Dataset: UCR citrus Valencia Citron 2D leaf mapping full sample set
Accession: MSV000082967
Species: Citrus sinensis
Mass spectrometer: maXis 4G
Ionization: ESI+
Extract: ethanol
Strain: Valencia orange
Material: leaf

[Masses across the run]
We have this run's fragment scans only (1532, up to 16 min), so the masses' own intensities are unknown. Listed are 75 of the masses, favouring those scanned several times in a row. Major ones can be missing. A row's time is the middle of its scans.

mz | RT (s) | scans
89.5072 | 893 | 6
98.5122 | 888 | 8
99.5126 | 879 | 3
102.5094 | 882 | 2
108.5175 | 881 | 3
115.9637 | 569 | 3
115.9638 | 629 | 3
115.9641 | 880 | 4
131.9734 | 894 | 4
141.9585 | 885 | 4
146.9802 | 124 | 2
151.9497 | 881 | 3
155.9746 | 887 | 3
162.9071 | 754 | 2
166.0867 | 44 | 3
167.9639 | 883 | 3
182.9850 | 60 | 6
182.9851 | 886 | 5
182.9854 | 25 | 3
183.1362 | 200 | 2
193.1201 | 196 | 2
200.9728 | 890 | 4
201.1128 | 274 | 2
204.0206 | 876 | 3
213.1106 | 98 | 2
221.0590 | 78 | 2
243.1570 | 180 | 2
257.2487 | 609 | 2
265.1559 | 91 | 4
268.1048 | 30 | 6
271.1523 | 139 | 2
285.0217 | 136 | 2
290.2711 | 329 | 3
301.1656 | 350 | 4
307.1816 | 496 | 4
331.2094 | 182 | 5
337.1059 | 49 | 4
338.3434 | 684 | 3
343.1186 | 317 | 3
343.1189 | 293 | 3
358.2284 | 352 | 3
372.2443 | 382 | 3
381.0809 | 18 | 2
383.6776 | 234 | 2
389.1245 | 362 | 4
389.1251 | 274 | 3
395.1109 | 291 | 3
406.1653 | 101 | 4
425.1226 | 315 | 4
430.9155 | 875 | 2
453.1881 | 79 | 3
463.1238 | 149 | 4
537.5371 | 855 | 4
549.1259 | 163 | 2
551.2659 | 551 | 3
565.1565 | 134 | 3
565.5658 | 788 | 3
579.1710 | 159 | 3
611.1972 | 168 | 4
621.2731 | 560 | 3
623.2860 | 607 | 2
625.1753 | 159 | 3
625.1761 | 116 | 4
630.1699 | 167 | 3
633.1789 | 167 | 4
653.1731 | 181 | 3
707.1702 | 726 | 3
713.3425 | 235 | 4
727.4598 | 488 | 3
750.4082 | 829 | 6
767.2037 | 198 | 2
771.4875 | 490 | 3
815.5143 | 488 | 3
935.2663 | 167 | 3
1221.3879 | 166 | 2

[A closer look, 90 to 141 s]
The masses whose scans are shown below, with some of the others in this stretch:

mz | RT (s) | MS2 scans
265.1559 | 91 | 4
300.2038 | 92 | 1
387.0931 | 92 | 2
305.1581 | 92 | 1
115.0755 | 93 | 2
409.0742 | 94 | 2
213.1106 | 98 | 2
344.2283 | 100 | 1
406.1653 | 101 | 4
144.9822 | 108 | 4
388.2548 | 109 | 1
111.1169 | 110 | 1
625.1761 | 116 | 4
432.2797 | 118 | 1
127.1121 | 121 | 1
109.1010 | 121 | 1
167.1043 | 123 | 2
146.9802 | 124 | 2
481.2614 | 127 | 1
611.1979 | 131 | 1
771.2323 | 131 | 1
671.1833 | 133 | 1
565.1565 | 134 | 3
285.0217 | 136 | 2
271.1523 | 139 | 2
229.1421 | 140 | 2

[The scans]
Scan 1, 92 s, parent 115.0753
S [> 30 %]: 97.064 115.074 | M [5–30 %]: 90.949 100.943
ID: Likely formula C6H10O2 ([M+H]+, ion C6H11O2+). (p = 0.96).
Possible structures for C6H10O2 [M+H]+ (probability):
  0.31 Caprolactone, O=C1CCCCCO1
  0.04 5-Hexanolide, CC1CCCC(=O)O1
  0.04 Hexane-2,5-dione, CC(=O)CCC(C)=O
  0.03 Gamma-Caprolactone, CCC1CCC(=O)O1
  0.58 none of these
Peaks:
  m/z 115.074 C6H11O2+ precursor
  m/z 97.064 C6H9O+ (loss of H2O)

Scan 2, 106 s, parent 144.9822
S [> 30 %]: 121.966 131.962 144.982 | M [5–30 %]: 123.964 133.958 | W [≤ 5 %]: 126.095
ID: Reads as inorganic or metal-containing ion. (p = 0.80)

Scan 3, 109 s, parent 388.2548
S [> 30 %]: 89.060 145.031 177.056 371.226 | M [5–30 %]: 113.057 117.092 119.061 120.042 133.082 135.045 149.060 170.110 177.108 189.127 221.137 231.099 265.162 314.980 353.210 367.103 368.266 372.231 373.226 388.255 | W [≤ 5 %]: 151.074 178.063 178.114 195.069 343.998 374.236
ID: Composition C16H38NO9+; not identified further. A better scan would help confirm this.

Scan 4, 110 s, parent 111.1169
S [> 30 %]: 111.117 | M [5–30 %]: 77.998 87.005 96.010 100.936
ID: Best ion formula, uncertain: C8H15+.

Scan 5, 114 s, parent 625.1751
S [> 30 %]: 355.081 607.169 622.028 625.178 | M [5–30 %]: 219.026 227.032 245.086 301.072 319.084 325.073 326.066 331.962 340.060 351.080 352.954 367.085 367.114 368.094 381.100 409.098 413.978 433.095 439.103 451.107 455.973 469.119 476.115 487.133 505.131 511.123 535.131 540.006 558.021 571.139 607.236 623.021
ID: Composition C28H33O16+; not identified further. (p = 0.94).
Peaks:
  m/z 625.178 C28H33O16+ precursor
  m/z 607.169 C28H31O15+ (loss of H2O)
  m/z 571.139 C28H27O13+ (loss of 3 H2O)
  m/z 535.131 C21H27O16+ (loss of C7H6)
  m/z 511.123 C26H23O11+
  m/z 505.131 C24H25O12+
  m/z 469.119 C17H25O15+
  m/z 451.107 C17H23O14+
  m/z 439.103 C16H23O14+
  m/z 433.095 C17H21O13+
  m/z 409.098 C15H21O13+
  m/z 381.100 C14H21O12+
  m/z 367.114 C21H19O6+
  m/z 367.085 C13H19O12+
  m/z 355.081 C19H15O7+
  m/z 325.073 C11H17O11+
  m/z 319.084 C9H19O12+
  m/z 301.072 C16H13O6+
  m/z 245.086 C7H17O9+
  m/z 227.032 C13H7O4+

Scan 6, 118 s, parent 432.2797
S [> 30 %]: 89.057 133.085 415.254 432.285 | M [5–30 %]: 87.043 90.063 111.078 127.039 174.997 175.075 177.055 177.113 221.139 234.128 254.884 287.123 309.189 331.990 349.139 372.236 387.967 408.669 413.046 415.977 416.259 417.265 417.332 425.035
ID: Neutral losses: NH3 to 415.254. No formula scored well. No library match.

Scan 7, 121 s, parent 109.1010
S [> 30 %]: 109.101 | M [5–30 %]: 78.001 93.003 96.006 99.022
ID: Composition C8H13+; not identified further. A better scan would help confirm this.

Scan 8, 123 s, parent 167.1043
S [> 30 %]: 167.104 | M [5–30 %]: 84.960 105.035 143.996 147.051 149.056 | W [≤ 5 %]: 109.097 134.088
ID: Best ion formula, uncertain: C8H16NaO2+. A better scan would help confirm this.

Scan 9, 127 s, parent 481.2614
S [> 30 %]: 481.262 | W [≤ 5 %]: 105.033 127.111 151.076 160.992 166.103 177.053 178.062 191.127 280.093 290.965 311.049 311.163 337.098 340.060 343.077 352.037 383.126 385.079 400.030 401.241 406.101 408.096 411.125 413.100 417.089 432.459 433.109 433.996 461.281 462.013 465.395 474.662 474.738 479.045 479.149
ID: Best ion formula, uncertain: C20H42NaO11+. Another ion of the same compound would help confirm this.

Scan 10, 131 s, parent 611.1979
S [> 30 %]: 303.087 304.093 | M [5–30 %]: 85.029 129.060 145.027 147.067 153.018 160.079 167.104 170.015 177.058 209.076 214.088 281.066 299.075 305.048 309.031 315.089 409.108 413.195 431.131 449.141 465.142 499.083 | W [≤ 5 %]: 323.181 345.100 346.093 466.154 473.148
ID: Tentatively Hesperidin, COc1ccc(C2CC(=O)c3c(O)cc(OC4OC(COC5OC(C)C(O)C(O)C5O)C(O)C(O)C4O)cc3O2)cc1O or a related isomer (C28H34O15, [M+H]+). (p = 0.64). Likely class: Flavonoids.
Peaks:
  m/z 473.148 C17H29O15+
  m/z 449.141 C22H25O10+
  m/z 431.131 C22H23O9+
  m/z 413.195 C24H29O6+
  m/z 345.100 C11H21O12+
  m/z 323.181 C25H23+
  m/z 315.089 C10H19O11+
  m/z 305.048 C11H13O10+
  m/z 303.087 C16H15O6+
  m/z 299.075 C13H15O8+
  m/z 281.066 C13H13O7+
  m/z 153.018 C7H5O4+
  m/z 145.027 C9H5O2+
  m/z 85.029 C4H5O2+

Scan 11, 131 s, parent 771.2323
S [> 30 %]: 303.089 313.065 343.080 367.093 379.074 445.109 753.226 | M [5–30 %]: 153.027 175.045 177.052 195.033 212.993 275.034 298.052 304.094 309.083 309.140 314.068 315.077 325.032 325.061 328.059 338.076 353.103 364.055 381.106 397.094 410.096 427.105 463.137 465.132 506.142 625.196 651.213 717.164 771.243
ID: Best ion formula, uncertain: C34H43O20+. (p = 0.80).
Peaks:
  m/z 753.226 C34H41O19+ (loss of H2O)
  m/z 651.213 C27H39O18+
  m/z 625.196 C25H37O18+
  m/z 445.109 C22H21O10+
  m/z 397.094 C14H21O13+
  m/z 367.093 C24H15O4+
  m/z 353.103 C20H17O6+
  m/z 343.080 C18H15O7+
  m/z 325.032 C17H9O7+
  m/z 309.083 C11H17O10+
  m/z 303.089 C9H19O11+

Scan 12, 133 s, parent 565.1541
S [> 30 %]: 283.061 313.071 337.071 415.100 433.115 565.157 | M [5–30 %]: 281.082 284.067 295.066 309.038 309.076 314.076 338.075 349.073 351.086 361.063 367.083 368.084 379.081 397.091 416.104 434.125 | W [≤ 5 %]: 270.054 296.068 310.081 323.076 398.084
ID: Likely formula C26H28O14 ([M+H]+, ion C26H29O14+). (p = 0.93).
Possible structures for C26H28O14 [M+H]+ (probability):
  0.33 O=c1cc(-c2ccc(O)cc2)oc2c(C3OC(CO)C(O)C(O)C3OC3OCC(O)C(O)C3O)c(O)cc(O)c12
  0.13 Isovitexin 2''-O-arabinoside, O=c1cc(-c2ccc(O)cc2)oc2cc(O)c(C3OC(CO)C(O)C(O)C3OC3OCC(O)C(O)C3O)c(O)c12
  0.54 none of these
Peaks:
  m/z 565.157 C26H29O14+ precursor
  m/z 433.115 C21H21O10+
  m/z 415.100 C21H19O9+
  m/z 397.091 C21H17O8+
  m/z 367.083 C20H15O7+
  m/z 361.063 C10H17O14+
  m/z 351.086 C20H15O6+
  m/z 349.073 C13H17O11+
  m/z 337.071 C19H13O6+
  m/z 323.076 C15H15O8+
  m/z 313.071 C17H13O6+
  m/z 309.076 C18H13O5+
  m/z 309.038 C17H9O6+
  m/z 295.066 C10H15O10+
  m/z 283.061 C16H11O5+
  m/z 281.082 C17H13O4+

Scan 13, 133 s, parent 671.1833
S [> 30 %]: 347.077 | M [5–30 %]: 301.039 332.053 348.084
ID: Likely formula C29H34O18 ([M+H]+, ion C29H35O18+). (p = 0.93). Likely class: Flavonoids.
Possible structures for C29H34O18 [M+H]+ (probability):
  0.08 COc1cc(-c2oc3cc(O)c(OC)c(O)c3c(=O)c2OC2OC(COC3OC(CO)C(O)C(O)C3O)C(O)C(O)C2O)ccc1O
  0.03 Limocitrin 3-O-sophoroside, COc1cc(-c2oc3c(OC)c(O)cc(O)c3c(=O)c2OC2OC(CO)C(O)C(O)C2OC2OC(CO)C(O)C(O)C2O)ccc1O
  0.03 COc1cc(-c2oc3c(OC)c(O)cc(O)c3c(=O)c2OC2OC(COC3OC(CO)C(O)C(O)C3O)C(O)C(O)C2O)ccc1O (in silico)
  0.86 none of these
Peaks:
  m/z 347.077 C17H15O8+
  m/z 301.039 C8H13O12+

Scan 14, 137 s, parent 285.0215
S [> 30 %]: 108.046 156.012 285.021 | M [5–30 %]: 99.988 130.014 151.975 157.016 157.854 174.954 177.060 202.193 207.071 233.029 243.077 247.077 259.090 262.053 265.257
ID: Likely Sulfachloropyridazine, Nc1ccc(S(=O)(=O)Nc2ccc(Cl)nn2)cc1 or a close isomer (C10H9ClN4O2S, [M+H]+). (p = 0.77). Likely class: Benzene and substituted derivatives. A better scan would help confirm this.
Possible structures for C10H9ClN4O2S [M+H]+ (probability):
  0.30 Sulfachloropyridazine, Nc1ccc(S(=O)(=O)Nc2ccc(Cl)nn2)cc1
  0.21 Sulfaclozine, Nc1ccc(S(=O)(=O)Nc2cncc(Cl)n2)cc1
  0.03 sulfachlorpyrazine, Nc1ccc(S(=O)(=O)Nc2cnc(Cl)cn2)cc1
  0.46 none of these
Peaks:
  m/z 285.021 C10H10ClN4O2S+ precursor
  m/z 156.012 C6H6NO2S+

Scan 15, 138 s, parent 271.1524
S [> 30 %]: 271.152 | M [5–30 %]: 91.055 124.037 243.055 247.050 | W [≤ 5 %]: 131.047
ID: Best ion formula, uncertain: C12H24NaO5+. Another ion of the same compound would help confirm this.

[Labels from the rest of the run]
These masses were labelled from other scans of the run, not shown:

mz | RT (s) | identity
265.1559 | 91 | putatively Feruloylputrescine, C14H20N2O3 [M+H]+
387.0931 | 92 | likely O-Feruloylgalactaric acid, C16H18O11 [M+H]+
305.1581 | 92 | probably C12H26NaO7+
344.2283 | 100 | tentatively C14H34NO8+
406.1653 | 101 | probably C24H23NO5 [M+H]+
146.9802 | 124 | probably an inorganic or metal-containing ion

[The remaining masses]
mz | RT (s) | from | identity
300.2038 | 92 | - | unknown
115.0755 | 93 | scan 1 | probably C6H10O2 [M+H]+
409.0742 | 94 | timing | probably [M+Na]+ of the molecule that gives 387.0931 (likely O-Feruloylgalactaric acid)
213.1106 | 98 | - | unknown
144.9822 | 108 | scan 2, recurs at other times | probably an inorganic or metal-containing ion (perhaps background, or a peak's tail)
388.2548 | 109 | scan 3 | probably C16H38NO9+
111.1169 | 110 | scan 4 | tentatively C8H15+
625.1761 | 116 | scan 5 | C28H33O16+
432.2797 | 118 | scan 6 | unknown
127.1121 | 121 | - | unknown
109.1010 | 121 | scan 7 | probably C8H13+
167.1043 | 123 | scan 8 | tentatively C8H16NaO2+
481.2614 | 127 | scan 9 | tentatively C20H42NaO11+
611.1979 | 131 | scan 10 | tentatively Hesperidin or an isomer, C28H34O15 [M+H]+
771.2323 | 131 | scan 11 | tentatively C34H43O20+
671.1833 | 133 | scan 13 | probably C29H34O18 [M+H]+
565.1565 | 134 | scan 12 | probably C26H28O14 [M+H]+
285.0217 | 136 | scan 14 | likely Sulfachloropyridazine or an isomer, C10H9ClN4O2S [M+H]+, often an added standard
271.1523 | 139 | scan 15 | tentatively C12H24NaO5+
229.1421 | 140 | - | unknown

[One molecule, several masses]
- At 92 s, 2 masses probably come from one molecule, likely O-Feruloylgalactaric acid (C16H18O11): 387.0931 [M+H]+ and 409.0742 [M+Na]+.